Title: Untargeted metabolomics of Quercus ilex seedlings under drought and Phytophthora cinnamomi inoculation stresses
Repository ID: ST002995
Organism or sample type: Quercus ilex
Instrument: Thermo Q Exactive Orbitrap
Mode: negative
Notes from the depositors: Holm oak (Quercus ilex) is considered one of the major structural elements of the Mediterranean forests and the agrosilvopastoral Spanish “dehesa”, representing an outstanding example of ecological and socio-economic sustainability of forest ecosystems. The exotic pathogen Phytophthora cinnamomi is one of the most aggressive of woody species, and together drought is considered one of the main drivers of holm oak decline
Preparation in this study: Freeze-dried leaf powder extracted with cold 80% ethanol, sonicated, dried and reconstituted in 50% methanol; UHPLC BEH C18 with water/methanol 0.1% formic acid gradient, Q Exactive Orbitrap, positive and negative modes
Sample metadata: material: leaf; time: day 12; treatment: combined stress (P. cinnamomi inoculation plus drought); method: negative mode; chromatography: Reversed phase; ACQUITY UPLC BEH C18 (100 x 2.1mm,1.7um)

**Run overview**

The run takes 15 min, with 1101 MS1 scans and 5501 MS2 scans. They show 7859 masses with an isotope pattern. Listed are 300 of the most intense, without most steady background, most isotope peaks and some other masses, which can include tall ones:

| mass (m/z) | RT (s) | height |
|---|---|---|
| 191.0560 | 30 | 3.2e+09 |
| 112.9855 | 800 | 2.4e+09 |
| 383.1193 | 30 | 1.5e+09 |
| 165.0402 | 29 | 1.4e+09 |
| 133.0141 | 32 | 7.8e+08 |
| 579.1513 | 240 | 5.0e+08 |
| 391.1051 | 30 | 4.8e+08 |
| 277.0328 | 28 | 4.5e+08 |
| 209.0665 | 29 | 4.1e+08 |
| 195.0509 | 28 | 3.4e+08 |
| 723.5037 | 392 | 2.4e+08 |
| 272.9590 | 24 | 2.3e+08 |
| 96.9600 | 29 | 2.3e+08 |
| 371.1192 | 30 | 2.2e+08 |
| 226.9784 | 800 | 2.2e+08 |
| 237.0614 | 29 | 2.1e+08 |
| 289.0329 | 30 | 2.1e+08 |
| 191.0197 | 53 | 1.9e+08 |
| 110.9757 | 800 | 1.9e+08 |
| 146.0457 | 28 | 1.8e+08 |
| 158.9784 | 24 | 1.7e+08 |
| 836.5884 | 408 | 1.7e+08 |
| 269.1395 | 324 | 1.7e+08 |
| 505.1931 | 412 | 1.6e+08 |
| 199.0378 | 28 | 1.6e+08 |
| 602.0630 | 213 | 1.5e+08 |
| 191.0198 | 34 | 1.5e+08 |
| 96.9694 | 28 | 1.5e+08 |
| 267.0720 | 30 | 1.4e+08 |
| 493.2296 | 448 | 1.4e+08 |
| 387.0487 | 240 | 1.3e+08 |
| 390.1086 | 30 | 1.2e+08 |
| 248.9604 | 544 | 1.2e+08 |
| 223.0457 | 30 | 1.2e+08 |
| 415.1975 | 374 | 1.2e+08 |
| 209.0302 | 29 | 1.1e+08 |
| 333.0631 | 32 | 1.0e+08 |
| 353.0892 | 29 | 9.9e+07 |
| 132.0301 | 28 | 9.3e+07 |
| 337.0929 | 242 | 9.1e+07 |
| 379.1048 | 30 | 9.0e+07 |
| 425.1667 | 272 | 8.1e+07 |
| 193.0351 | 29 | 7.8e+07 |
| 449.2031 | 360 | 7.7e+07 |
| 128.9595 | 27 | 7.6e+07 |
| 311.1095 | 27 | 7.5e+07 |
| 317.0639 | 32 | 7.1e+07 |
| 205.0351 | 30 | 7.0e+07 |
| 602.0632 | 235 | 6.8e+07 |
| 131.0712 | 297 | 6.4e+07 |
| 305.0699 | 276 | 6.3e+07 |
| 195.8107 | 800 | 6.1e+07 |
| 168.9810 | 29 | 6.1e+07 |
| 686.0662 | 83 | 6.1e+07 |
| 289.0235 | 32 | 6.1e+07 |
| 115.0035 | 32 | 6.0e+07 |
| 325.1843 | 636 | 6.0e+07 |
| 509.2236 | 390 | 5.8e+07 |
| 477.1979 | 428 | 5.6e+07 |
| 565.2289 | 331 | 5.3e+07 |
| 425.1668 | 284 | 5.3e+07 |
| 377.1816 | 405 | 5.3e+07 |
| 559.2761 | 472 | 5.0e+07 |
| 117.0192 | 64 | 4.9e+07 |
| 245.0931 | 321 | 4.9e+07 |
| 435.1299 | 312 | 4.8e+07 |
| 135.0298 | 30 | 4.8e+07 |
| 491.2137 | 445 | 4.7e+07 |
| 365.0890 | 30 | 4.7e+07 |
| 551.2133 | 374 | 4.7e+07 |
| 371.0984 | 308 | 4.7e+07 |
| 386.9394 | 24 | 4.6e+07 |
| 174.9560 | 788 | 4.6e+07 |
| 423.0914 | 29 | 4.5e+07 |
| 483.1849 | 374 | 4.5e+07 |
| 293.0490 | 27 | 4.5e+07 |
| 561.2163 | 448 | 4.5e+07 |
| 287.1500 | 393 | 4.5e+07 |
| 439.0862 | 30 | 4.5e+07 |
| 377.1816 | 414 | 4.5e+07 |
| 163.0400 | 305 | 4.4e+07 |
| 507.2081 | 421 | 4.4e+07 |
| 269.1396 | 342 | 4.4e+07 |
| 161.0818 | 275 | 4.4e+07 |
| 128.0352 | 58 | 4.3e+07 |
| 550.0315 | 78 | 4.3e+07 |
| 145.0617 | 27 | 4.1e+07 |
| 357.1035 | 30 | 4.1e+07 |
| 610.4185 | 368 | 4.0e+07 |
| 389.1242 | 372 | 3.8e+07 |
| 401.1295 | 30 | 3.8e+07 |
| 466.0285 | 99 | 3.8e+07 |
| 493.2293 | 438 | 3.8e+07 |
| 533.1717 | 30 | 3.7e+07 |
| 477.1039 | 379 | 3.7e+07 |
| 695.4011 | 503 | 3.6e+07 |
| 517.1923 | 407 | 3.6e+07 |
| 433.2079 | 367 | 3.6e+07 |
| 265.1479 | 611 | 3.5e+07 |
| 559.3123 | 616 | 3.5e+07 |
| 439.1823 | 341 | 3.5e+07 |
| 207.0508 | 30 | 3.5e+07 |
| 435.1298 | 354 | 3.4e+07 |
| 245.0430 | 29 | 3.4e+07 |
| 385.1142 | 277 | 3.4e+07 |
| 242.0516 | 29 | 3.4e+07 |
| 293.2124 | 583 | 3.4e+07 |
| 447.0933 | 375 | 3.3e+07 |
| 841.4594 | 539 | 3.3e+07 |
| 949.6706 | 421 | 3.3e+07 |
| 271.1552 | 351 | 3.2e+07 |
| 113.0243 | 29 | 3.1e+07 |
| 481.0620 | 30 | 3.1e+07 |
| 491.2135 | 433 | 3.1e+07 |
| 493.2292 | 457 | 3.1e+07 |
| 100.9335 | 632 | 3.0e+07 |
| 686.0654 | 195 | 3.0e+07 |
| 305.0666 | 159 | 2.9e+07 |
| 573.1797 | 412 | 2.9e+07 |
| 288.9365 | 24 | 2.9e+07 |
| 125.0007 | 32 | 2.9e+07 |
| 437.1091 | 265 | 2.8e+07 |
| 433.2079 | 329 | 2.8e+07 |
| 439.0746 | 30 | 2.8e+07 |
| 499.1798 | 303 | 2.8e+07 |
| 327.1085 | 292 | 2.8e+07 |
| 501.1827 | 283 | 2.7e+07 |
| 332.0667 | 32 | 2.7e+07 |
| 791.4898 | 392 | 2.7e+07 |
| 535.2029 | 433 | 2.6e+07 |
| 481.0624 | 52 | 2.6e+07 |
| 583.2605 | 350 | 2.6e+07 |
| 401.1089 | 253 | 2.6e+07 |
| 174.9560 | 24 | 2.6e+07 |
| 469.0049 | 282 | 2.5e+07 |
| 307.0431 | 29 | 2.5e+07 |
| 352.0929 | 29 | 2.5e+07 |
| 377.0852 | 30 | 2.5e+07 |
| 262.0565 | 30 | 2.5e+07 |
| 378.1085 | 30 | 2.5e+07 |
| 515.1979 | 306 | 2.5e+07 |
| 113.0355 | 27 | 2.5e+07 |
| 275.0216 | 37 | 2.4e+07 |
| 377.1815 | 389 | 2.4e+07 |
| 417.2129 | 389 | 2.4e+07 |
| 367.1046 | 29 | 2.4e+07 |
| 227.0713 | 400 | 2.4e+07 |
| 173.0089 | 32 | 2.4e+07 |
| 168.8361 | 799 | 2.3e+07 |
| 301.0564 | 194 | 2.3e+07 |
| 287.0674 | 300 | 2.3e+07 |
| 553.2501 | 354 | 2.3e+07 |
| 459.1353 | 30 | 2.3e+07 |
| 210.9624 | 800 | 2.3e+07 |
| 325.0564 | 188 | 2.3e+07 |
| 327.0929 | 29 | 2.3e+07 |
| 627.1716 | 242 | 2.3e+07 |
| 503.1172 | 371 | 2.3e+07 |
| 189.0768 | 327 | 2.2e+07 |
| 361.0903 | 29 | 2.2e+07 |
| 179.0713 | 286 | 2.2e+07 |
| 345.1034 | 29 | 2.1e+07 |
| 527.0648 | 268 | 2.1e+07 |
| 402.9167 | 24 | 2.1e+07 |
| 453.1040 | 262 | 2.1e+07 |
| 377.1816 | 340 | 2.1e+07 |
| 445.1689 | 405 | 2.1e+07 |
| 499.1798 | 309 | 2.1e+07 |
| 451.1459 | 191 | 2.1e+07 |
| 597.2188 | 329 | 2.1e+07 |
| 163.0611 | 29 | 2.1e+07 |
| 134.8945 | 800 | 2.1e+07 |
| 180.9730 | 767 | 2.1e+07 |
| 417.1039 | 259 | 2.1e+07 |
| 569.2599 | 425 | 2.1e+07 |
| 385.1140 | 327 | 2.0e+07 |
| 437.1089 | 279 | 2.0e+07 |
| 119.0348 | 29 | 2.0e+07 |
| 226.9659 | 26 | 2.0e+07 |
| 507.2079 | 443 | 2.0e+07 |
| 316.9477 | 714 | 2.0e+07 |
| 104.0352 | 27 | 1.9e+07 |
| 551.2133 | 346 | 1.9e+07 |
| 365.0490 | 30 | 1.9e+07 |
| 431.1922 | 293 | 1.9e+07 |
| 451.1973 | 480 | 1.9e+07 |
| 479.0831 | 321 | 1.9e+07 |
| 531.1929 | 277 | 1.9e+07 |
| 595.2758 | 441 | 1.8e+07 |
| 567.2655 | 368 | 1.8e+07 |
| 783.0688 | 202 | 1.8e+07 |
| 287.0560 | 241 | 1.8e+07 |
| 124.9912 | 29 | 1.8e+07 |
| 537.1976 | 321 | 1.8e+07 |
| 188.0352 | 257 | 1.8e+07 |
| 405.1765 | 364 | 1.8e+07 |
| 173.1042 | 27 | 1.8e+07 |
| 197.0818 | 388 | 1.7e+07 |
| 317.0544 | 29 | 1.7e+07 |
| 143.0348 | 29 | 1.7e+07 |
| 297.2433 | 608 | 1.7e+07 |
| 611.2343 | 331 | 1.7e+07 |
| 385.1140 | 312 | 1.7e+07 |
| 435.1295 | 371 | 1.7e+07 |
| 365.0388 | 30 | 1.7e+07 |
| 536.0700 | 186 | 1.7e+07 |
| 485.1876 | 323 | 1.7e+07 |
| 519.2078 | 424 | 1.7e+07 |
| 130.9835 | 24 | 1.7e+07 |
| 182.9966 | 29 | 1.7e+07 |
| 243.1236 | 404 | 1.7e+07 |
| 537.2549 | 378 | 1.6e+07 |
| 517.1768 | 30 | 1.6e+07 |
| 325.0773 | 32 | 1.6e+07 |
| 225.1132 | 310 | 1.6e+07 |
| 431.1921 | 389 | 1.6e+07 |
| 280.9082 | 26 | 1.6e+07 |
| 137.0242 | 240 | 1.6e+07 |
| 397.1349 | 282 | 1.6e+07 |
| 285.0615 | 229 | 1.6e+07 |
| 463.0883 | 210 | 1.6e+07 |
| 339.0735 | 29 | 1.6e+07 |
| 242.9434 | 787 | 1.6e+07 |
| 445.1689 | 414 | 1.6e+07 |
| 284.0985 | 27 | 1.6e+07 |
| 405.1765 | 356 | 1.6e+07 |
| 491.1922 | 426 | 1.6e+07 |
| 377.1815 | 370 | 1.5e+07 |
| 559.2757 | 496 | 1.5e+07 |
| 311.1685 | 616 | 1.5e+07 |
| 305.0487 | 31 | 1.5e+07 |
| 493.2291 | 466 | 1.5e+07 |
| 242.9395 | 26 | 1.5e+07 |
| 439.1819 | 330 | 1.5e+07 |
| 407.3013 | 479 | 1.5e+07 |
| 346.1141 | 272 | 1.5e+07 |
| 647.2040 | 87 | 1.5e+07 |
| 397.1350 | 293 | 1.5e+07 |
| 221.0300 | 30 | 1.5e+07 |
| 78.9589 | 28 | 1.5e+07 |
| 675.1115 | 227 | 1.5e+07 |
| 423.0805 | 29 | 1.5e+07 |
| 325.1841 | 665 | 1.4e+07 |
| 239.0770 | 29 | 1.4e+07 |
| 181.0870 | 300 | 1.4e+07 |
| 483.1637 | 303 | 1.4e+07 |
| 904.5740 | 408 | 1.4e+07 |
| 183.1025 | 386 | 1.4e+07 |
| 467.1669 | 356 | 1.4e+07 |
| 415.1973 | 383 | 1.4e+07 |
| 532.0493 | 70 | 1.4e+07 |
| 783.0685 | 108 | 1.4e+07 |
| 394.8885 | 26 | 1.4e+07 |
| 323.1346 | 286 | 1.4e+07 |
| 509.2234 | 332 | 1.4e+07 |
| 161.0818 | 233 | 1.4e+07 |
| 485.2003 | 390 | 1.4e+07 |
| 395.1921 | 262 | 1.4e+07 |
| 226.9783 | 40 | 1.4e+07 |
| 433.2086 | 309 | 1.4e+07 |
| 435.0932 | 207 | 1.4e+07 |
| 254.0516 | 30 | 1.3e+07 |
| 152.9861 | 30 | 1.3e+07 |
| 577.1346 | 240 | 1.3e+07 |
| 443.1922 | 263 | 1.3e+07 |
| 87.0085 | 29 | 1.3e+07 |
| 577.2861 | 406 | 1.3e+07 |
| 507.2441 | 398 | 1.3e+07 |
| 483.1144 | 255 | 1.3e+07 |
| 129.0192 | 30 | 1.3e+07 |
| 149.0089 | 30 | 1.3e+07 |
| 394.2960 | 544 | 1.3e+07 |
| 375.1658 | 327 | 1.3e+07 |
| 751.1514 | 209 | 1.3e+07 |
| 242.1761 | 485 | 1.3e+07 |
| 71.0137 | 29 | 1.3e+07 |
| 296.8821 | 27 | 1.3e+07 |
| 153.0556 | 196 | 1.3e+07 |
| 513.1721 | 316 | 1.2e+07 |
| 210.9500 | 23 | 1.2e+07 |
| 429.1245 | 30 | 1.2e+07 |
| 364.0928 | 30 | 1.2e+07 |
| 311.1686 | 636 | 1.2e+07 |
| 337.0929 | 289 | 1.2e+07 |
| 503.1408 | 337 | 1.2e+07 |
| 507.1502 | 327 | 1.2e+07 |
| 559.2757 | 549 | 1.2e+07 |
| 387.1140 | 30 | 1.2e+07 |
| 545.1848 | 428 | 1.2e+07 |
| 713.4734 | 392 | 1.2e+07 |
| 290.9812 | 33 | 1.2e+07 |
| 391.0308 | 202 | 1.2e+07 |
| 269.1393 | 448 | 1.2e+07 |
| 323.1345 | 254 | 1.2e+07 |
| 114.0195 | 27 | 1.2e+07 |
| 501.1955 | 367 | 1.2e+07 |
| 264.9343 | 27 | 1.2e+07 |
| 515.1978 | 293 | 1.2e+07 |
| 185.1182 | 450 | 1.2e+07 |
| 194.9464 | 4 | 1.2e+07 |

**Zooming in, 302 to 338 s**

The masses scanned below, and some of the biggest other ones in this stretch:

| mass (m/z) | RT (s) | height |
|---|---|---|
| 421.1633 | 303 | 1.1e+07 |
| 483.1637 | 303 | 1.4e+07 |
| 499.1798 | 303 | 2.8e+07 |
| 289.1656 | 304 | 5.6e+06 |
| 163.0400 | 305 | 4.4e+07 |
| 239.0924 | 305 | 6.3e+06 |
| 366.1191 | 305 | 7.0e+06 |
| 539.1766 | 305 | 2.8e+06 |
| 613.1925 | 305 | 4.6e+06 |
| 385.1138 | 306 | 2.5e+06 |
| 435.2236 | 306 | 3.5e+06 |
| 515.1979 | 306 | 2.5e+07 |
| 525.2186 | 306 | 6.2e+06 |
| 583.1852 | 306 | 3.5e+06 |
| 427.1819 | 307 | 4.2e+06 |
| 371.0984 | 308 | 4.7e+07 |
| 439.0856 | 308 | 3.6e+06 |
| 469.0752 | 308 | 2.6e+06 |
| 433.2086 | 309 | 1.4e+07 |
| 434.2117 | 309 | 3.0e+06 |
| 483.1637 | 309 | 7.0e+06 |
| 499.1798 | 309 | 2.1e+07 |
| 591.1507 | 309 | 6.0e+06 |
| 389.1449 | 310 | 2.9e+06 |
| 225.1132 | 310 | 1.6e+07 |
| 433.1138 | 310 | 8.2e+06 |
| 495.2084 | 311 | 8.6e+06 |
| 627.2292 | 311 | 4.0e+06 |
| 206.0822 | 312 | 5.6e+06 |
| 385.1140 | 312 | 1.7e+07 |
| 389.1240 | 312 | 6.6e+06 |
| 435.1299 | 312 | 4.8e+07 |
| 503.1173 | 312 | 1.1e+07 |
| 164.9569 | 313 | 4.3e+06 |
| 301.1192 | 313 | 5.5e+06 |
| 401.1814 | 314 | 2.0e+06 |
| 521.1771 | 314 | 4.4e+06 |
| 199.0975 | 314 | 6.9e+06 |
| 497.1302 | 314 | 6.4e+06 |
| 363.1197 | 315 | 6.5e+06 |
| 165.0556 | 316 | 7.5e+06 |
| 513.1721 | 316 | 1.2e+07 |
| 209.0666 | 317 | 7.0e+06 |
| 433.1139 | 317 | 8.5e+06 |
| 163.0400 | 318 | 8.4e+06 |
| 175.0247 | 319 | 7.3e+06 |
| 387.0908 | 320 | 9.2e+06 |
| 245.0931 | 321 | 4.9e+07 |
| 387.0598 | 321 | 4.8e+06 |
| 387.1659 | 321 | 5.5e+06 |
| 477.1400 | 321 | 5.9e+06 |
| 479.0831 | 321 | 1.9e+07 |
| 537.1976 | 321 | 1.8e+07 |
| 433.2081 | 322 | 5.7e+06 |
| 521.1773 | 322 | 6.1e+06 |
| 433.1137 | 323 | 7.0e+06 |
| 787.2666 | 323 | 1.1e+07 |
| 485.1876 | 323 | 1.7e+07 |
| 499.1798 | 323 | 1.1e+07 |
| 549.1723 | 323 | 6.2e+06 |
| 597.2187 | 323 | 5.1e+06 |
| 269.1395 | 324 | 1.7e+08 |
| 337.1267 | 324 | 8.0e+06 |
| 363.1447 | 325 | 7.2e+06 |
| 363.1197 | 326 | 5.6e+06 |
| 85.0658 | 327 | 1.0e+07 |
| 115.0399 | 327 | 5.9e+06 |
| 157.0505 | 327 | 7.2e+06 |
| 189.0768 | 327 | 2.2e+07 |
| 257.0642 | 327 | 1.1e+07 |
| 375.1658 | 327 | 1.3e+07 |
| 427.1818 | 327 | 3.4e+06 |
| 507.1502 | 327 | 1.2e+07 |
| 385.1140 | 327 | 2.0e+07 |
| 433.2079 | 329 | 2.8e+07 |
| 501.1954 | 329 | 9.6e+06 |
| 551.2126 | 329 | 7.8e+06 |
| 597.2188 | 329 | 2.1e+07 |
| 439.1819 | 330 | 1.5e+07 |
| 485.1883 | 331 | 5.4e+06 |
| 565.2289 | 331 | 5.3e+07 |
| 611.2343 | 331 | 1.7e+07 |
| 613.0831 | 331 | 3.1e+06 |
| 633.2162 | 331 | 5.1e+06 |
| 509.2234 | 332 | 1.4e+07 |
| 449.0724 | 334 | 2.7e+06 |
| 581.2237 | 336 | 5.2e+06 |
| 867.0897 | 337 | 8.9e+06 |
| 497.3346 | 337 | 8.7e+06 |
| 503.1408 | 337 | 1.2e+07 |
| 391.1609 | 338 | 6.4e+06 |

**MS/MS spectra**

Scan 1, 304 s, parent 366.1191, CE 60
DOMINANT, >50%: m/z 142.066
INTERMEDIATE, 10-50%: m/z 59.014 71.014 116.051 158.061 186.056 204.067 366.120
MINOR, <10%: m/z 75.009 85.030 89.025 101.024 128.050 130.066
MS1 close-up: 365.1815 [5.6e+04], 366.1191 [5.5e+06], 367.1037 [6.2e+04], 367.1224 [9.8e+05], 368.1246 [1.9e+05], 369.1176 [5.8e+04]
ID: C17H20NO8-; most likely C17H21NO8 as [M-H]-. No structure assigned. Confidence 1.00. Likely class: Indoles and derivatives.
Chance of each structure for C17H21NO8 [M-H]-:
O=C(O)C(Cc1c[nH]c2ccccc12)OC1OC(CO)C(O)C(O)C1O (in silico): 22%
O=C(OC1OC(CO)C(O)C(O)C1O)C(O)Cc1cc2ccccc2[nH]1: 5%
none of these: 73%
Peak formulas, by exact mass:
59.014 C2H3O2-
71.014 C3H3O2-
116.051 C8H6N-
130.066 C9H8N-
142.066 C10H8N-
158.061 C10H8NO-
186.056 C11H8NO2-
204.067 C11H10NO3-
366.120 precursor

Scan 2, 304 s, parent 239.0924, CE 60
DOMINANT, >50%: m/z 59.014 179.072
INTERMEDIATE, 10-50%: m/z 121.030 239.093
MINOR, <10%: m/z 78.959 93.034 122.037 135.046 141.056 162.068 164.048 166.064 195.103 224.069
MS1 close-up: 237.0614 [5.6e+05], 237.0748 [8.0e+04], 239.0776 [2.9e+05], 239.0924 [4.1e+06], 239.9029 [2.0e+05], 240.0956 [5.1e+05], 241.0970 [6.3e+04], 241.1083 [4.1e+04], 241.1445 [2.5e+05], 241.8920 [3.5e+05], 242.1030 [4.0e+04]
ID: Ion formula C12H15O5-; adduct and structure open. Confidence 1.00.
Peak formulas, by exact mass:
59.014 C2H3O2-
93.034 C6H5O-
121.030 C7H5O2-
179.072 C10H11O3-
195.103 C11H15O3-
239.093 precursor

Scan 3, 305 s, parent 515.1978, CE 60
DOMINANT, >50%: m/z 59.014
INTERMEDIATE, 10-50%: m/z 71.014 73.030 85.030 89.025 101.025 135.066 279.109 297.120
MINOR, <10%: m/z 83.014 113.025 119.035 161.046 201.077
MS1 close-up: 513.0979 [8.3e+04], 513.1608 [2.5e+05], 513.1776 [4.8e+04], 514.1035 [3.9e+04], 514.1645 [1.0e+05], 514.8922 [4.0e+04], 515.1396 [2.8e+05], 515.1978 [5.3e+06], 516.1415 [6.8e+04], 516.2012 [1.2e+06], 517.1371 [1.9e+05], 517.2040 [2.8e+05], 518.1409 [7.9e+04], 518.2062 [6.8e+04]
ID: Ion formula C20H35O15-; adduct and structure open. Confidence 0.99.
Peak formulas, by exact mass:
59.014 C2H3O2-
71.014 C3H3O2-
73.030 C3H5O2-
83.014 C4H3O2-
85.030 C4H5O2-
89.025 C3H5O3-
101.025 C4H5O3-
113.025 C5H5O3-
119.035 C4H7O4-
135.066 C5H11O4-
161.046 C6H9O5-
201.077 C9H13O5-
279.109 C11H19O8-
297.120 C11H21O9-

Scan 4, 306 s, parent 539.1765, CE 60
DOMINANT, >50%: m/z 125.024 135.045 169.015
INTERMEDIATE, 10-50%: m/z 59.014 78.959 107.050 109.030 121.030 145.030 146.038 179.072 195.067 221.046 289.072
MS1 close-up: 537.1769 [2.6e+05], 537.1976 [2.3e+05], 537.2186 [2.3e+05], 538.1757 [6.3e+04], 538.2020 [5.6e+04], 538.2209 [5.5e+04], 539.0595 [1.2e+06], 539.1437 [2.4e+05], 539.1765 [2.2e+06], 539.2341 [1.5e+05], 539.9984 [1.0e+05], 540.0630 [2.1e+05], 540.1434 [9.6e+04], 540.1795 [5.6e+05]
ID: C25H31O13-; most likely C25H32O13 as [M-H]-. No structure assigned. Confidence 0.91.
Peak formulas, by exact mass:
59.014 C2H3O2-
107.050 C7H7O-
109.030 C6H5O2-
121.030 C7H5O2-
125.024 C6H5O3-
135.045 C8H7O2-
145.030 C9H5O2-
146.038 C9H6O2-•
169.015 C7H5O5-
179.072 C10H11O3-
195.067 C10H11O4-
221.046 C11H9O5-
289.072 C15H13O6-

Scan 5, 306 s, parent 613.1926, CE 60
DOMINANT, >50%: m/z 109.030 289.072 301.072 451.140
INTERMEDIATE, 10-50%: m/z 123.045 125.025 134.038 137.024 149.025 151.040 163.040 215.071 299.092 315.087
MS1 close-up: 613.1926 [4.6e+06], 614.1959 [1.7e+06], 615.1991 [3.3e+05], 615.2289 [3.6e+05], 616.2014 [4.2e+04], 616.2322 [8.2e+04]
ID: C31H33O13-; most likely C31H34O13 as [M-H]-. No structure assigned. Confidence 0.99.
Peak formulas, by exact mass:
109.030 C6H5O2-
123.045 C7H7O2-
125.025 C6H5O3-
134.038 C8H6O2-•
137.024 C7H5O3-
149.025 C8H5O3-
151.040 C8H7O3-
163.040 C9H7O3-
215.071 C13H11O3-
289.072 C15H13O6-
299.092 C17H15O5-
301.072 C16H13O6-
315.087 C17H15O6-
451.140 C25H23O8-

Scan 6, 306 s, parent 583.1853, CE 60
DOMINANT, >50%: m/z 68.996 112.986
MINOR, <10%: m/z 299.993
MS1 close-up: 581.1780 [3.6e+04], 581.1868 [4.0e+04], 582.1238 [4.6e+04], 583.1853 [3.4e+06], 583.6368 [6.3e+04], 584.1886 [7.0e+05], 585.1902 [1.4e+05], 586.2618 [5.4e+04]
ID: Best ion formula, uncertain: C21H36NaO17-. This ion alone may not settle the call. Confidence 0.89.
Peak formulas, by exact mass:
68.996 CH2NaO2-
112.986 C2H2NaO4-

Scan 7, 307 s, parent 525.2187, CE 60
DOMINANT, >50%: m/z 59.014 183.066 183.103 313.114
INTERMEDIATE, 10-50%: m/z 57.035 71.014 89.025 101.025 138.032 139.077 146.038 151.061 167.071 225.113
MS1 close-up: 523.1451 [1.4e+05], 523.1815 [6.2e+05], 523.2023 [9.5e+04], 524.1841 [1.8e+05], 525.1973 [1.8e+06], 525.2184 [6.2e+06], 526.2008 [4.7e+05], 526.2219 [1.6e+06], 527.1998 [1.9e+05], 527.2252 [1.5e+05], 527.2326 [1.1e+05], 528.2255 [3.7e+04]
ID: C22H37O14-; most likely C21H36O12 as [M+HCOO]-. No structure assigned. Confidence 0.70.
Peak formulas, by exact mass:
57.035 C3H5O-
59.014 C2H3O2-
71.014 C3H3O2-
89.025 C3H5O3-
101.025 C4H5O3-
138.032 C7H6O3-•
139.077 C8H11O2-
146.038 C9H6O2-•
151.061 C5H11O5-
167.071 C9H11O3-
183.066 C9H11O4-
183.103 C10H15O3-
225.113 C12H17O4-
313.114 C11H21O10-

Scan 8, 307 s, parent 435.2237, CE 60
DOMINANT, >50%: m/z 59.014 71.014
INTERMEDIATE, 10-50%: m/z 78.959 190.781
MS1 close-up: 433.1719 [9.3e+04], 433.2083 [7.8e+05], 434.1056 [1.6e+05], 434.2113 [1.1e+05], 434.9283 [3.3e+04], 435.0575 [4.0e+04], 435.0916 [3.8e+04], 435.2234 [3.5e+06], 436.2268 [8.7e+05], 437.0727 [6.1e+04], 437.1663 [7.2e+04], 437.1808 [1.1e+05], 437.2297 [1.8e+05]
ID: Best ion formula, uncertain: C20H35O10-. Confidence 0.87.
Peak formulas, by exact mass:
59.014 C2H3O2-
71.014 C3H3O2-

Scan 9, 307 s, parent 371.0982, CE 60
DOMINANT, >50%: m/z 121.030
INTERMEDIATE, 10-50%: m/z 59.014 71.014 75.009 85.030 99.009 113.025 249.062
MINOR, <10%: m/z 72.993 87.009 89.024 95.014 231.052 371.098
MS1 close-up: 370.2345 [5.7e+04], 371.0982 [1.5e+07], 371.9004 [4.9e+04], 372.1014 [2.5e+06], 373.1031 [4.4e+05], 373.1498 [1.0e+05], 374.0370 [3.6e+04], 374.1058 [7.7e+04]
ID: [M-H]-, C16H20O10, O=C(OCC(O)COC1OC(C(=O)O)C(O)C(O)C1O)c1ccccc1, 6-(3-benzoyloxy-2-hydroxypropoxy)-3,4,5-trihydroxyoxane-2-carboxylic acid [level 2] Isomers are not excluded.
Peak formulas, by exact mass:
59.014 C2H3O2-
71.014 C3H3O2-
72.993 C2HO3-
75.009 C2H3O3-
85.030 C4H5O2-
87.009 C3H3O3-
89.024 C3H5O3-
95.014 C5H3O2-
99.009 C4H3O3-
113.025 C5H5O3-
121.030 C7H5O2-
231.052 C9H11O7-
249.062 C9H13O8-
371.098 precursor

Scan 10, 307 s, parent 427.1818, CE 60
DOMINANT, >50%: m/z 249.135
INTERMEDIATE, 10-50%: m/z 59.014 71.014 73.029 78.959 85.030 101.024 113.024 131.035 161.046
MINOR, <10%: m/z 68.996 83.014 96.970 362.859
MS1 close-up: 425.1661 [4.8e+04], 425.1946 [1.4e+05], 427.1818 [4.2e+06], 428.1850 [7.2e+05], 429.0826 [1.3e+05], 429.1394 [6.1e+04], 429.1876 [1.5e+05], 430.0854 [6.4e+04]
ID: Ion formula C17H31O12-; adduct and structure open. Confidence 0.99.
Peak formulas, by exact mass:
59.014 C2H3O2-
71.014 C3H3O2-
73.029 C3H5O2-
83.014 C4H3O2-
85.030 C4H5O2-
101.024 C4H5O3-
113.024 C5H5O3-
131.035 C5H7O4-
161.046 C6H9O5-
249.135 C11H21O6-

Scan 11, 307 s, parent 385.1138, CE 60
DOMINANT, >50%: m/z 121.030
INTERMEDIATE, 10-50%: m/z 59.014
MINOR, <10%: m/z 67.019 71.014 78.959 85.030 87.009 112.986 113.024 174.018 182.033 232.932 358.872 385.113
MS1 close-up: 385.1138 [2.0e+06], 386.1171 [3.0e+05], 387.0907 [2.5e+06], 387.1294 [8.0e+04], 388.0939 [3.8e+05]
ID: [M-H]- of C17H22O10; a weak lead is COC1C(C(=O)O)OC(OCC(O)COC(=O)c2ccccc2)C(O)C1O or something close to it. Confidence 0.52. Likely class: Organooxygen compounds.
Peak formulas, by exact mass:
59.014 C2H3O2-
67.019 C4H3O-
71.014 C3H3O2-
85.030 C4H5O2-
113.024 C5H5O3-
121.030 C7H5O2-
385.113 precursor

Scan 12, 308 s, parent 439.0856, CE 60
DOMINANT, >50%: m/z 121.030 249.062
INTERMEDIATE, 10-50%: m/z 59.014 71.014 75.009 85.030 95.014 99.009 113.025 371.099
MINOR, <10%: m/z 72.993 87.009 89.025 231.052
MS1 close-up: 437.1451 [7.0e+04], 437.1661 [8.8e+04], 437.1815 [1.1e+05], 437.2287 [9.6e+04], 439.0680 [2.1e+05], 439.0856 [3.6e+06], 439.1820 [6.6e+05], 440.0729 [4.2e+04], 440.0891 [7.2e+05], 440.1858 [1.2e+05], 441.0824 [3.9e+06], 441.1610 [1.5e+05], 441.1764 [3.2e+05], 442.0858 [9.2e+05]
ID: Comes out with scan 9, and the two masses fit one molecule, C16H20O10, as [M-H]- there and [M-H+HCOONa]- here. Going by this scan only: [M-H+HCOONa]- of C16H20O10; a weak lead is O=C(OCC(O)COC1OC(C(=O)O)C(O)C(O)C1O)c1ccccc1 or something close to it. This ion alone may not settle the call. Confidence 0.51.
Peak formulas, by exact mass:
59.014 C2H3O2-
71.014 C3H3O2-
72.993 C2HO3-
75.009 C2H3O3-
85.030 C4H5O2-
87.009 C3H3O3-
89.025 C3H5O3-
95.014 C5H3O2-
99.009 C4H3O3-
113.025 C5H5O3-
121.030 C7H5O2-
231.052 C9H11O7-
249.062 C9H13O8-
371.099 C16H19O10-

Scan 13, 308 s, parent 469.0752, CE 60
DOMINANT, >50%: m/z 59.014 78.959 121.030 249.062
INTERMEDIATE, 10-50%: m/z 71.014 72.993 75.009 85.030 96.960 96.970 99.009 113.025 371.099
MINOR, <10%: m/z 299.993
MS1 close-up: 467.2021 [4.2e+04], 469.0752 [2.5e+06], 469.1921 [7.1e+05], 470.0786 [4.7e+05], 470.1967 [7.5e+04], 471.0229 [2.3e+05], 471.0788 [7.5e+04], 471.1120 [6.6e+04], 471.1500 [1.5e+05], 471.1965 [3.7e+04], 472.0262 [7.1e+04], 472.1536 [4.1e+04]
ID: Formula C16H23O14P ([M-H]-), rings plus double bonds: 6. No structure assigned.
Peak formulas, by exact mass:
59.014 C2H3O2-
71.014 C3H3O2-
72.993 C2HO3-
75.009 C2H3O3-
78.959 O3P-
85.030 C4H5O2-
96.970 H2O4P-
99.009 C4H3O3-
113.025 C5H5O3-
121.030 C7H5O2-
249.062 C9H13O8-
371.099 C16H19O10-

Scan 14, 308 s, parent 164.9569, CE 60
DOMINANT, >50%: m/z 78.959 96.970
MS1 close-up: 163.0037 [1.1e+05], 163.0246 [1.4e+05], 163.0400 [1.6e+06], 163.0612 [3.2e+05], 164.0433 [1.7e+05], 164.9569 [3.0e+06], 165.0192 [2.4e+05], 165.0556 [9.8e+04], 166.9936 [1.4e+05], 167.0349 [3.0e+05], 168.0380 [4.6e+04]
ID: [M+Na-2H]- of CH5O6P; a weak lead is dihydroxymethyl dihydrogen phosphate, O=P(O)(O)OC(O)O or something close to it. This ion alone may not settle the call. Confidence 0.51.
Peak formulas, by exact mass:
78.959 O3P-
96.970 H2O4P-

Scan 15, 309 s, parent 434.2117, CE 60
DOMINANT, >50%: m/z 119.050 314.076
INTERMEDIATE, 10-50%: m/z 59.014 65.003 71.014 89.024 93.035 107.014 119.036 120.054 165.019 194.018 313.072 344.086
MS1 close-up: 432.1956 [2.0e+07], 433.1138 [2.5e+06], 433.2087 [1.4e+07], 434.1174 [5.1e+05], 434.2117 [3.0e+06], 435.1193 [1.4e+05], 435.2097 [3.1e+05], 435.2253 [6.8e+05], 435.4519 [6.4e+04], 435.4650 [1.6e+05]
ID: Fragments with one fitting formula: 119.036 C4H7O4-, 93.035 C6H5O-, 89.024 C3H5O3-, 71.014 C3H3O2-, 59.014 C2H3O2-. Possible markers: 89.024 (lactate). No formula scored well. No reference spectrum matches.

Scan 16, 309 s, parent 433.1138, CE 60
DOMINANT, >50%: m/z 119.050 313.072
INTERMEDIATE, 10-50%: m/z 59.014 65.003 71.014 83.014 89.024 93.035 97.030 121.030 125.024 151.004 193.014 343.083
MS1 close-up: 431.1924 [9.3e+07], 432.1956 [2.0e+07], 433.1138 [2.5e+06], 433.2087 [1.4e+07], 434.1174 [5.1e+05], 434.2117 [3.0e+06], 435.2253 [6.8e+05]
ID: C21H21O10-; most likely C21H22O10 as [M-H]-. No structure assigned. Confidence 0.98. Likely class: Flavonoids. The spectrum may be mixed.
Chance of each structure for C21H22O10 [M-H]-:
Hemiphloin, O=C1CC(c2ccc(O)cc2)Oc2cc(O)c(C3OC(CO)C(O)C(O)C3O)c(O)c21: 17%
8-C-Glucosylnaringenin, O=C1CC(c2ccc(O)cc2)Oc2c1c(O)cc(O)c2C1OC(CO)C(O)C(O)C1O: 13%
none of these: 70%
Peak formulas, by exact mass:
59.014 C2H3O2-
65.003 C4HO-
71.014 C3H3O2-
83.014 C4H3O2-
89.024 C3H5O3-
93.035 C6H5O-
97.030 C5H5O2-
119.050 C8H7O-
121.030 C7H5O2-
125.024 C6H5O3-
193.014 C9H5O5-
313.072 C17H13O6-
343.083 C18H15O7-

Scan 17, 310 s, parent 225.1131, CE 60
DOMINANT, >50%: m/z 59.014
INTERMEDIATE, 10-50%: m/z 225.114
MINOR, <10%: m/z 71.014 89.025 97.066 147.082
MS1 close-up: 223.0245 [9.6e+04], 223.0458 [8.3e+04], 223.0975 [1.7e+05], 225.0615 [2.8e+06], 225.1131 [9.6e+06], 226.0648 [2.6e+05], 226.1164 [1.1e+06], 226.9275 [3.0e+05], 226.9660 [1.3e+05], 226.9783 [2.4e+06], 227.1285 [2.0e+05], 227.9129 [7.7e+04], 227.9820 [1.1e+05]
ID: Ion formula C12H17O4-; adduct and structure open. Confidence 1.00.
Peak formulas, by exact mass:
59.014 C2H3O2-
97.066 C6H9O-
225.114 precursor

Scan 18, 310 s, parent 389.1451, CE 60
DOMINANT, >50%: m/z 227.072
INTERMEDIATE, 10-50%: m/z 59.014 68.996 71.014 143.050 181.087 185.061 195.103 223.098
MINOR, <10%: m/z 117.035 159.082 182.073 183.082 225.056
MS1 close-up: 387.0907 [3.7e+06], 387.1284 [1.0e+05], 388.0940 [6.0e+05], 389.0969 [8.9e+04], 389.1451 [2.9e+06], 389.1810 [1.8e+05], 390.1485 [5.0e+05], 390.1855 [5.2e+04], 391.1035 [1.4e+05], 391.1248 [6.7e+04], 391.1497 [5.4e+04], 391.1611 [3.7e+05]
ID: C17H25O10-; most likely C16H24O8 as [M+HCOO]-. No structure assigned. Confidence 0.75.
Chance of each structure for C16H24O8 [M+HCOO]-:
Iridotrial glucoside, CC1CCC2C(C=O)=COC(OC3OC(CO)C(O)C(O)C3O)C12: 31%
sibiskoside, CC(C)=CC1CC(=CCOC2OC(CO)C(O)C(O)C2O)C(=O)O1: 4%
none of these: 65%
Peak formulas, by exact mass:
59.014 C2H3O2-
71.014 C3H3O2-
117.035 C8H5O-
143.050 C10H7O-
159.082 C11H11O-
181.087 C10H13O3-
183.082 C13H11O-
185.061 C12H9O2-
195.103 C11H15O3-
223.098 C12H15O4-
225.056 C14H9O3-
227.072 C14H11O3-

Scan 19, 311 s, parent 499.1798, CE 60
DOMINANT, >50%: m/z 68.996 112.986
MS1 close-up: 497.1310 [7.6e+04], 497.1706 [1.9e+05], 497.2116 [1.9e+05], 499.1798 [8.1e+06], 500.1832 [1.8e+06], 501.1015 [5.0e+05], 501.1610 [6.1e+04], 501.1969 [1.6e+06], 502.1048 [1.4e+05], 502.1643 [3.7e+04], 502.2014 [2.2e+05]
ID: Ion formula C21H32NaO12-; adduct and structure open. This ion alone may not settle the call. Confidence 0.94.
Peak formulas, by exact mass:
68.996 CH2NaO2-
112.986 C2H2NaO4-

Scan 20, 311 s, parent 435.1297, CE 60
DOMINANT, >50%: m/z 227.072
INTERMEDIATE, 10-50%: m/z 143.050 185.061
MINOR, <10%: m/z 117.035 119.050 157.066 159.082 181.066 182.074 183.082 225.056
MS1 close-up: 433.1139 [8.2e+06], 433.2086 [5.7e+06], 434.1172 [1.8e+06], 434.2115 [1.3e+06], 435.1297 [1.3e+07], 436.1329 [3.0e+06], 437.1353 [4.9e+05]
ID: C20H22O8, seen as [M+HCOO]-. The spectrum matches Piceid, OCC1OC(Oc2cc(O)cc(C=Cc3ccc(O)cc3)c2)C(O)C(O)C1O (MSI level 2). Regioisomers cannot be ruled out by MS2.
Peak formulas, by exact mass:
119.050 C8H7O-
143.050 C10H7O-
157.066 C11H9O-
159.082 C11H11O-
181.066 C13H9O-
183.082 C13H11O-
185.061 C12H9O2-
225.056 C14H9O3-
227.072 C14H11O3-

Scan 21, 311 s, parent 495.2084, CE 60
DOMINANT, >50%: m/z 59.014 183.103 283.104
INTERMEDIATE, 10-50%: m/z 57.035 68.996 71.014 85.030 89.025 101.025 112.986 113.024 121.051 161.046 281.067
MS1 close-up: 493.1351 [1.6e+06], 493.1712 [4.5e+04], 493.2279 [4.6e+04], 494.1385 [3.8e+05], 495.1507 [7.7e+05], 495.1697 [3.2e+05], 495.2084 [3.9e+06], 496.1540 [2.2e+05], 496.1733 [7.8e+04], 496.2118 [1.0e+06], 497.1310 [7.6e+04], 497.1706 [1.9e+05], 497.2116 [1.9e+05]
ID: C21H35O13-; most likely C20H34O11 as [M+HCOO]-. No structure assigned. Confidence 0.97.
Peak formulas, by exact mass:
57.035 C3H5O-
59.014 C2H3O2-
71.014 C3H3O2-
85.030 C4H5O2-
89.025 C3H5O3-
101.025 C4H5O3-
113.024 C5H5O3-
121.051 C4H9O4-
161.046 C6H9O5-
183.103 C10H15O3-
283.104 C10H19O9-

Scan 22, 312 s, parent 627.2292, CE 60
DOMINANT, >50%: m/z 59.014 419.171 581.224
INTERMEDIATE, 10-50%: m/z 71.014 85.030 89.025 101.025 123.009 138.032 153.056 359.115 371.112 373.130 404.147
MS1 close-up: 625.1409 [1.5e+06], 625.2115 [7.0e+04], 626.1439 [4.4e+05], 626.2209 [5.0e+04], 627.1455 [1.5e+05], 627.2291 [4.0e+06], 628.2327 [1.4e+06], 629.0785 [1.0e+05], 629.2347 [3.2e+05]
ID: Ion formula C29H39O15-; adduct and structure open. Confidence 1.00.
Peak formulas, by exact mass:
59.014 C2H3O2-
71.014 C3H3O2-
85.030 C4H5O2-
89.025 C3H5O3-
101.025 C4H5O3-
138.032 C7H6O3-•
153.056 C8H9O3-
359.115 C19H19O7-
373.130 C20H21O7-
404.147 C21H24O8-•
419.171 C22H27O8-
581.224 C28H37O13-

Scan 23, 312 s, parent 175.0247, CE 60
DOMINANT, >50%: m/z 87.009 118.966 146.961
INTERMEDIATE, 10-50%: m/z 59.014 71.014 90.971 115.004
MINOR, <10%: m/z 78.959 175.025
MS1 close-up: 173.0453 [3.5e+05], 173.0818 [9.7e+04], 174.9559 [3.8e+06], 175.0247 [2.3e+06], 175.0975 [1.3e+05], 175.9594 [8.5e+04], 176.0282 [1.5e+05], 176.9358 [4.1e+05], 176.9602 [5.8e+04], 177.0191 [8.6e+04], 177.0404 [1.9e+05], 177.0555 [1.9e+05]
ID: Ion formula C6H7O6-; adduct and structure open. Much of the strong signal is not assigned to this ion. The spectrum may be mixed.

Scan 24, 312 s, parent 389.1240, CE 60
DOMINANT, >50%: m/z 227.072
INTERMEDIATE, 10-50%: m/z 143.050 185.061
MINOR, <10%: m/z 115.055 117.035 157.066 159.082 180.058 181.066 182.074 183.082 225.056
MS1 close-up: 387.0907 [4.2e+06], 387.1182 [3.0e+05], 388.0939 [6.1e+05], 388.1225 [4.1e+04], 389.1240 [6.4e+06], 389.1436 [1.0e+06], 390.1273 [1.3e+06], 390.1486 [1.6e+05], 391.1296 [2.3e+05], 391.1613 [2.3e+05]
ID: Appears at about the same time as scan 20, and the two masses fit one molecule, C20H22O8, as [M+HCOO]- there and [M-H]- here. Neutral formula C20H22O8 ([M-H]-); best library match Piceid, SMILES Oc1cc(C=Cc2ccc(O)cc2)cc(OC2OC(CO)C(O)C(O)C2O)c1. No standard was run, so an isomer is possible.
Peak formulas, by exact mass:
143.050 C10H7O-
157.066 C11H9O-
159.082 C11H11O-
181.066 C13H9O-
183.082 C13H11O-
185.061 C12H9O2-
225.056 C14H9O3-
227.072 C14H11O3-

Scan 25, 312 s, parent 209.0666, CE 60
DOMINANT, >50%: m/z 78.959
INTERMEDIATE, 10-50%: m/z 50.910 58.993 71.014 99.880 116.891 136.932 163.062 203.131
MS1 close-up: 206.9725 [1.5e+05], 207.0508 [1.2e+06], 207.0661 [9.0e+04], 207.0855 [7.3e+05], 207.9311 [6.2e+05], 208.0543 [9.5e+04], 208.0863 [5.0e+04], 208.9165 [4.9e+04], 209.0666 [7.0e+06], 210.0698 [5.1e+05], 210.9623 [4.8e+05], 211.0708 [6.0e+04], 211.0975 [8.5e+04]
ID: Ion formula C7H13O7-; adduct and structure open. Much of the strong signal is not assigned to this ion.

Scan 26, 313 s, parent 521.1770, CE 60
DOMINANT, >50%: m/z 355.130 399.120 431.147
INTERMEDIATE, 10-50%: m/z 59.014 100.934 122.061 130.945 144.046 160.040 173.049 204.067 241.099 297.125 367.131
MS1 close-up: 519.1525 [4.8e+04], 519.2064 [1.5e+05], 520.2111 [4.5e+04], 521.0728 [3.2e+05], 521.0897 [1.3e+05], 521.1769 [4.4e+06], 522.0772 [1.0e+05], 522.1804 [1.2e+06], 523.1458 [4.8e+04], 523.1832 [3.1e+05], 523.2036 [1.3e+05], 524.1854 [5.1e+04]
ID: Formula candidates: C24H29N2O11- 0.52. Top candidate: [M-H]- of C24H30N2O11. Under C24H29N2O11-: peaks explained: 431.147 C21H23N2O8-, 399.120 C20H19N2O7-, 367.131 C20H19N2O5-, 355.130 C19H19N2O5-, 297.125 C17H17N2O3-, 241.099 C14H13N2O2-, 204.067 C11H10NO3-, 160.040 C9H6NO2-, 144.046 C9H6NO-, 122.061 C7H8NO-, 59.014 C2H3O2-. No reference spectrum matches.

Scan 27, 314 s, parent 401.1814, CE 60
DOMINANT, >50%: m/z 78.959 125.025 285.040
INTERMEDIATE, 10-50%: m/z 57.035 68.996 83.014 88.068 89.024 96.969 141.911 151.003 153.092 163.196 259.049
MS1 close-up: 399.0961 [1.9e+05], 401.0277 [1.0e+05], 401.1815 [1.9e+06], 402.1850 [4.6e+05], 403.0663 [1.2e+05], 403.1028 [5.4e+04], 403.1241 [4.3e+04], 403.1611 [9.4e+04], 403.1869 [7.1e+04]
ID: Best ion formula, uncertain: C19H29O9-. This scan alone may not settle the call. Much of the strong signal is not assigned to this ion.

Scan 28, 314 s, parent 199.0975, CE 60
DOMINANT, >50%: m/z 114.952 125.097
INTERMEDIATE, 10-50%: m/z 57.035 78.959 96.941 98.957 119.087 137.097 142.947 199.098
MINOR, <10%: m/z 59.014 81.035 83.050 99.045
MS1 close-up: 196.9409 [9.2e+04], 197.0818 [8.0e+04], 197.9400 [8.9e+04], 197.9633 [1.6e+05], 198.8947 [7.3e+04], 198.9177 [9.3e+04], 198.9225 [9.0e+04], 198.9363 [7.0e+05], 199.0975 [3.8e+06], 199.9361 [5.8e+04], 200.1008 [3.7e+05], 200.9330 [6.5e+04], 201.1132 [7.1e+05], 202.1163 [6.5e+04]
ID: Best ion formula, uncertain: C10H15O4-. Much of the strong signal is not assigned to this ion.

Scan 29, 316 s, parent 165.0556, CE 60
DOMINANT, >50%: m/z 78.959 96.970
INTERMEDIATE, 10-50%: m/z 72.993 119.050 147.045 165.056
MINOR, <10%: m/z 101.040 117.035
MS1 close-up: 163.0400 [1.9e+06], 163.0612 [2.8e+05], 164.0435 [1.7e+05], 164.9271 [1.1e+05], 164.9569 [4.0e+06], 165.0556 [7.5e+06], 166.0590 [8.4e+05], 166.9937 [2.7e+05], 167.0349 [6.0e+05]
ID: Ion formula C9H9O3-; adduct and structure open. Much of the strong signal is not assigned to this ion.

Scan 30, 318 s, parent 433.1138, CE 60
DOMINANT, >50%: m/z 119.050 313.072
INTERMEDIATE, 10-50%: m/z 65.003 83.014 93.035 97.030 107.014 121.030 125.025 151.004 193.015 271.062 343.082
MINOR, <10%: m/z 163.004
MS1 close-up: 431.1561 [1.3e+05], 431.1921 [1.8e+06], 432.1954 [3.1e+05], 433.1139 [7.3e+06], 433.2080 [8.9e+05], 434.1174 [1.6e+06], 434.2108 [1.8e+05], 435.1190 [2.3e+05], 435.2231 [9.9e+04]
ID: C21H21O10-; most likely C21H22O10 as [M-H]-. No structure assigned. Confidence 0.98. Likely class: Flavonoids.
Chance of each structure for C21H22O10 [M-H]-:
Hemiphloin, O=C1CC(c2ccc(O)cc2)Oc2cc(O)c(C3OC(CO)C(O)C(O)C3O)c(O)c21: 17%
8-C-Glucosylnaringenin, O=C1CC(c2ccc(O)cc2)Oc2c1c(O)cc(O)c2C1OC(CO)C(O)C(O)C1O: 13%
none of these: 70%
Peak formulas, by exact mass:
65.003 C4HO-
83.014 C4H3O2-
93.035 C6H5O-
97.030 C5H5O2-
119.050 C8H7O-
121.030 C7H5O2-
125.025 C6H5O3-
193.015 C9H5O5-
271.062 C15H11O5-
313.072 C17H13O6-
343.082 C18H15O7-

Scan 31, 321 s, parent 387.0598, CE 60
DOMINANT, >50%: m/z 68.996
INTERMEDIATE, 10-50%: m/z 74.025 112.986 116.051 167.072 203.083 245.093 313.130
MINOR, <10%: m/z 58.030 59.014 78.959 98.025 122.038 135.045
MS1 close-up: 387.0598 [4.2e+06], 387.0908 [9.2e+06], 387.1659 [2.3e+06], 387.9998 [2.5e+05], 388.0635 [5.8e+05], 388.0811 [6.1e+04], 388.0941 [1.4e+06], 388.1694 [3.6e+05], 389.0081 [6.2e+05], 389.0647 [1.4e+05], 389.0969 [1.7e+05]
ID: Fragments with one fitting formula: 167.072 C9H11O3-, 116.051 C8H6N-, 74.025 C2H4NO2-, 59.014 C2H3O2-. Possible markers: 74.025 (glycinate). No formula scored well. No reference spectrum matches. The spectrum may be mixed.

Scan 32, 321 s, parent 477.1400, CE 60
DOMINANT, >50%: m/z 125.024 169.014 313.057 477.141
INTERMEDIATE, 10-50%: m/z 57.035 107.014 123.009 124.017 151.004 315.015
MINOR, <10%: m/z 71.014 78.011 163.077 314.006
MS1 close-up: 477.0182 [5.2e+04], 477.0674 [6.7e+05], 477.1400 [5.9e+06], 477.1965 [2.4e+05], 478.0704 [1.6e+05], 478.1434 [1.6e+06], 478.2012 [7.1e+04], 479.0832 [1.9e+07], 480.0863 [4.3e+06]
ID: [M-H]- of C23H26O11; a weak lead is Lindleyin, CC(=O)CCc1ccc(OC2OC(COC(=O)c3cc(O)c(O)c(O)c3)C(O)C(O)C2O)cc1 or something close to it. Confidence 0.52.
Chance of each structure for C23H26O11 [M-H]-:
Lindleyin, CC(=O)CCc1ccc(OC2OC(COC(=O)c3cc(O)c(O)c(O)c3)C(O)C(O)C2O)cc1: 35%
Isolindleyin, CC(=O)CCc1ccc(OC2OC(CO)C(O)C(O)C2OC(=O)c2cc(O)c(O)c(O)c2)cc1: 7%
none of these: 58%
Peak formulas, by exact mass:
57.035 C3H5O-
71.014 C3H3O2-
124.017 C6H4O3-•
125.024 C6H5O3-
163.077 C10H11O2-
169.014 C7H5O5-
313.057 C13H13O9-
477.141 precursor

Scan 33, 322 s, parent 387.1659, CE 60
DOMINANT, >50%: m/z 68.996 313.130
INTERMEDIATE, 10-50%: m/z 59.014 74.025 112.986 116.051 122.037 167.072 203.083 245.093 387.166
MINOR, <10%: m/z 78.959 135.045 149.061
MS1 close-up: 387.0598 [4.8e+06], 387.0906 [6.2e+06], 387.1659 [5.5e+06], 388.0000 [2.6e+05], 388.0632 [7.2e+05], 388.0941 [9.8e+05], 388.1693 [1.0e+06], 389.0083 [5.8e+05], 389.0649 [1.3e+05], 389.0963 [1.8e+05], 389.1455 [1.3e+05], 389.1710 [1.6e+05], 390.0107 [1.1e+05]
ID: Best ion formula, uncertain: C18H27O9-. The call may need more than this one scan. Much of the strong signal is not assigned to this ion. The spectrum may be mixed.

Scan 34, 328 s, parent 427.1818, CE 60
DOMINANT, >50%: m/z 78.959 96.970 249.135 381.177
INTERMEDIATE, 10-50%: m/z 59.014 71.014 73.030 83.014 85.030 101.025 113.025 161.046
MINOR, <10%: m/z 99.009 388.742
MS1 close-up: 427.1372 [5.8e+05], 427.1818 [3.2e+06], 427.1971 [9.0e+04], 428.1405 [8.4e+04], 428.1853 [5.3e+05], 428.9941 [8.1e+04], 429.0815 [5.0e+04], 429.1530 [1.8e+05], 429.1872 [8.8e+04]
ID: Ion formula C17H31O12-; adduct and structure open. Confidence 0.99. Likely class: Fatty Acyls.
Peak formulas, by exact mass:
59.014 C2H3O2-
71.014 C3H3O2-
73.030 C3H5O2-
83.014 C4H3O2-
85.030 C4H5O2-
99.009 C4H3O3-
101.025 C4H5O3-
113.025 C5H5O3-
161.046 C6H9O5-
249.135 C11H21O6-
381.177 C16H29O10-

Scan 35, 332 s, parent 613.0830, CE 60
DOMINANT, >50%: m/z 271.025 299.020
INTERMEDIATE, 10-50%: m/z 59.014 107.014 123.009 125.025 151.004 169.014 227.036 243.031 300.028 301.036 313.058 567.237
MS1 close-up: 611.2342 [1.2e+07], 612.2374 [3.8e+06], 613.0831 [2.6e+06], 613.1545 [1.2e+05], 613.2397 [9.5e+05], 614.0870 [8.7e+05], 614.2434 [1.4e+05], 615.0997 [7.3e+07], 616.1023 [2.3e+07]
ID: Best ion formula, uncertain: C28H21O16-. Confidence 0.61.
Peak formulas, by exact mass:
59.014 C2H3O2-
125.025 C6H5O3-
169.014 C7H5O5-
227.036 C13H7O4-
243.031 C13H7O5-
300.028 C15H8O7-•
301.036 C15H9O7-

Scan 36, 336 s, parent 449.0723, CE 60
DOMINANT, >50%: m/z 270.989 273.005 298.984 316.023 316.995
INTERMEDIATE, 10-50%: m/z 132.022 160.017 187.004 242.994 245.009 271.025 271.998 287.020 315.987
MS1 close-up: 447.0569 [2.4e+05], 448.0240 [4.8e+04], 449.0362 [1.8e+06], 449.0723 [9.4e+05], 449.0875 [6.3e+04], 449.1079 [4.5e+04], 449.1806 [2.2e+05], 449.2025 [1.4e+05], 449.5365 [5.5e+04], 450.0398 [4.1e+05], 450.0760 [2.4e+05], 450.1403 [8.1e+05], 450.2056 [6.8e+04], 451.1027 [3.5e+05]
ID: [M-H]- of C20H18O12; a weak lead is Myricetin-3-O-xyloside, O=c1c(OC2OCC(O)C(O)C2O)c(-c2cc(O)c(O)c(O)c2)oc2cc(O)cc(O)c12 or something close to it. Confidence 0.58. The spectrum may be mixed.
Chance of each structure for C20H18O12 [M-H]-:
Betmidin, O=c1c(OC2OC(CO)C(O)C2O)c(-c2cc(O)c(O)c(O)c2)oc2cc(O)cc(O)c12: 9%
Myricetin-3-O-xyloside, O=c1c(OC2OCC(O)C(O)C2O)c(-c2cc(O)c(O)c(O)c2)oc2cc(O)cc(O)c12: 9%
none of these: 82%
Peak formulas, by exact mass:
316.023 C15H8O8-•

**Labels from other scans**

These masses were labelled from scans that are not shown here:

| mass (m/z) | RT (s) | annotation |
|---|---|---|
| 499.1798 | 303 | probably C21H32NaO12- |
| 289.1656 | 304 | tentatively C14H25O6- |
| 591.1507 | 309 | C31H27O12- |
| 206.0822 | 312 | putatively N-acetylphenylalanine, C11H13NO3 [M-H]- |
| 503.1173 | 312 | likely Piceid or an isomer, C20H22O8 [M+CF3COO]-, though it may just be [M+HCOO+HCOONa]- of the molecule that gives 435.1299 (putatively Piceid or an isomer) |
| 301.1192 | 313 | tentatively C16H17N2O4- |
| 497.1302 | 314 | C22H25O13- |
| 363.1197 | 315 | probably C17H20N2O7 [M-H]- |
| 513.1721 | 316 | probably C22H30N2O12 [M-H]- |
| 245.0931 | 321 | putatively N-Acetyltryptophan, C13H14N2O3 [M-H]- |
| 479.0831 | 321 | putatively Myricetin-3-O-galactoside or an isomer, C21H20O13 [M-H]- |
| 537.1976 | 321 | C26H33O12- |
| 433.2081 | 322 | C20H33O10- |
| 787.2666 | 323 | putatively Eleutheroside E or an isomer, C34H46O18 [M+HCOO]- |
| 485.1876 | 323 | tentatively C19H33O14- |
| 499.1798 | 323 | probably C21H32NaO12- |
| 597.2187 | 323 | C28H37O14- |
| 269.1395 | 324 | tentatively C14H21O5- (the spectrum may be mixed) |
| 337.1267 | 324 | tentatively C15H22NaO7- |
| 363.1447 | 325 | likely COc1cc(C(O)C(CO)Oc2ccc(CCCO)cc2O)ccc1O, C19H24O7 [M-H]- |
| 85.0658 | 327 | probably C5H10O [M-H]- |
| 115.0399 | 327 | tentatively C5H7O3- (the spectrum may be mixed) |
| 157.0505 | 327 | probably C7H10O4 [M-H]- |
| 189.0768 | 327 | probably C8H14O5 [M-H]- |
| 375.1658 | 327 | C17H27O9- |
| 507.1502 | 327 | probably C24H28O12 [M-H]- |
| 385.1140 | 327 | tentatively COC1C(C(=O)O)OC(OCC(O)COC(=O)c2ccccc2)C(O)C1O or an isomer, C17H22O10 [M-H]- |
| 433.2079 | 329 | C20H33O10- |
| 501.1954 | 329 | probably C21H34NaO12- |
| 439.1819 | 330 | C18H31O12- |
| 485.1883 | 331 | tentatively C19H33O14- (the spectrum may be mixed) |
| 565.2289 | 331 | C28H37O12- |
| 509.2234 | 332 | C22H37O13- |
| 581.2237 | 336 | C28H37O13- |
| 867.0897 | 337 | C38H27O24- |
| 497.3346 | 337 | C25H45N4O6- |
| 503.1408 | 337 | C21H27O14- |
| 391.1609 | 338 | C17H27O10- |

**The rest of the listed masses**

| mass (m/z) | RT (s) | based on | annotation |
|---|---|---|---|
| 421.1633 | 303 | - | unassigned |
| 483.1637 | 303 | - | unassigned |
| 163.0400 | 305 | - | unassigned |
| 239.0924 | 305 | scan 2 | C12H15O5- |
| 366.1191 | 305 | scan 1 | probably C17H21NO8 [M-H]- |
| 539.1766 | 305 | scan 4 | probably C25H32O13 [M-H]- |
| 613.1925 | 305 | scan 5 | probably C31H34O13 [M-H]- |
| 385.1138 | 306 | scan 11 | tentatively COC1C(C(=O)O)OC(OCC(O)COC(=O)c2ccccc2)C(O)C1O or an isomer, C17H22O10 [M-H]- |
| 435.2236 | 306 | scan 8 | tentatively C20H35O10- |
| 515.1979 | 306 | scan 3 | C20H35O15- |
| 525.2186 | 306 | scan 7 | probably C21H36O12 [M+HCOO]- |
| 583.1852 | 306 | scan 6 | tentatively C21H36NaO17- |
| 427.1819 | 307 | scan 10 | C17H31O12- |
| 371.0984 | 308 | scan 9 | putatively 6-(3-benzoyloxy-2-hydroxypropoxy)-3,4,5-trihydroxyoxane-2-carboxylic acid or an isomer, C16H20O10 [M-H]- |
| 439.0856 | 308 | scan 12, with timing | tentatively O=C(OCC(O)COC1OC(C(=O)O)C(O)C(O)C1O)c1ccccc1 or an isomer, C16H20O10 [M-H+HCOONa]-, though it may just be [M-H+HCOONa]- of the molecule that gives 371.0984 (C16H20O10) |
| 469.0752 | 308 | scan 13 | probably C16H23O14P [M-H]- |
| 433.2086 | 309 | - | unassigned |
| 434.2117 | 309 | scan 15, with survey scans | probably an isotope peak of 433.2086 |
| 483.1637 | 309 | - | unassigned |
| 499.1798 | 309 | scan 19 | probably C21H32NaO12- |
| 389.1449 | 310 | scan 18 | probably C16H24O8 [M+HCOO]- |
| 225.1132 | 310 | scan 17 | C12H17O4- |
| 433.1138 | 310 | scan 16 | probably C21H22O10 [M-H]- (the spectrum may be mixed) |
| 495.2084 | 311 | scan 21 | probably C20H34O11 [M+HCOO]- |
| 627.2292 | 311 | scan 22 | C29H39O15- |
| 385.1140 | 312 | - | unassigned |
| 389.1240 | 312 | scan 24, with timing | probably [M-H]- of the molecule that gives 435.1299 (putatively Piceid or an isomer) |
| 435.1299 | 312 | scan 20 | putatively Piceid or an isomer, C20H22O8 [M+HCOO]- |
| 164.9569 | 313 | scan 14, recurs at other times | tentatively dihydroxymethyl dihydrogen phosphate or an isomer, CH5O6P [M+Na-2H]- (perhaps background, or a peak's tail) |
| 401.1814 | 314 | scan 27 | tentatively C19H29O9- (the spectrum may be mixed) |
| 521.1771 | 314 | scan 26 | unassigned |
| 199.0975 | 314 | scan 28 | tentatively C10H15O4- (the spectrum may be mixed) |
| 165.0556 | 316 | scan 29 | probably C9H9O3- (the spectrum may be mixed) |
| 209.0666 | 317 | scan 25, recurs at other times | probably C7H13O7- (the spectrum may be mixed) (perhaps background, or a peak's tail) |
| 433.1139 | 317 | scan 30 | probably C21H22O10 [M-H]- |
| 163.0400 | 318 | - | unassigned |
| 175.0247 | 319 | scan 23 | probably C6H7O6- (the spectrum may be mixed) |
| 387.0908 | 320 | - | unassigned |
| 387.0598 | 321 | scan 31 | unassigned |
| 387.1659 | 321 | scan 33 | tentatively C18H27O9- (the spectrum may be mixed) |
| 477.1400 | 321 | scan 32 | tentatively Lindleyin or an isomer, C23H26O11 [M-H]- |
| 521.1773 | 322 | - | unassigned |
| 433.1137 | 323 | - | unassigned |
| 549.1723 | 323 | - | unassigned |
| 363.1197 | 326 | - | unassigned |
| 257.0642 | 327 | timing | probably [M-H+HCOONa]- of the molecule that gives 189.0768 (C8H14O5) |
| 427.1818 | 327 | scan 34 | C17H31O12- |
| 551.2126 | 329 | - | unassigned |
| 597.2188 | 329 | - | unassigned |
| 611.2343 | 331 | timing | probably [M+HCOO]- of the molecule that gives 565.2289 (C28H38O12) |
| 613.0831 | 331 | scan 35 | tentatively C28H21O16- |
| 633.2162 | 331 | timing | probably [M-H+HCOONa]- of the molecule that gives 565.2289 (C28H38O12) |
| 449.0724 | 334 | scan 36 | tentatively Myricetin-3-O-xyloside or an isomer, C20H18O12 [M-H]- (the spectrum may be mixed) |

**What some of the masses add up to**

- At 312 s, 2 masses probably come from one molecule, putatively Piceid or an isomer (C20H22O8): 435.1299 [M+HCOO]- and 389.1240 [M-H]-.
- At 327 s, 2 masses probably come from one molecule, C8H14O5: 189.0768 [M-H]- and 257.0642 [M-H+HCOONa]-.
- At 331 s, 3 masses probably come from one molecule, C28H38O12: 565.2289 [M-H]-, 611.2343 [M+HCOO]- and 633.2162 [M-H+HCOONa]-.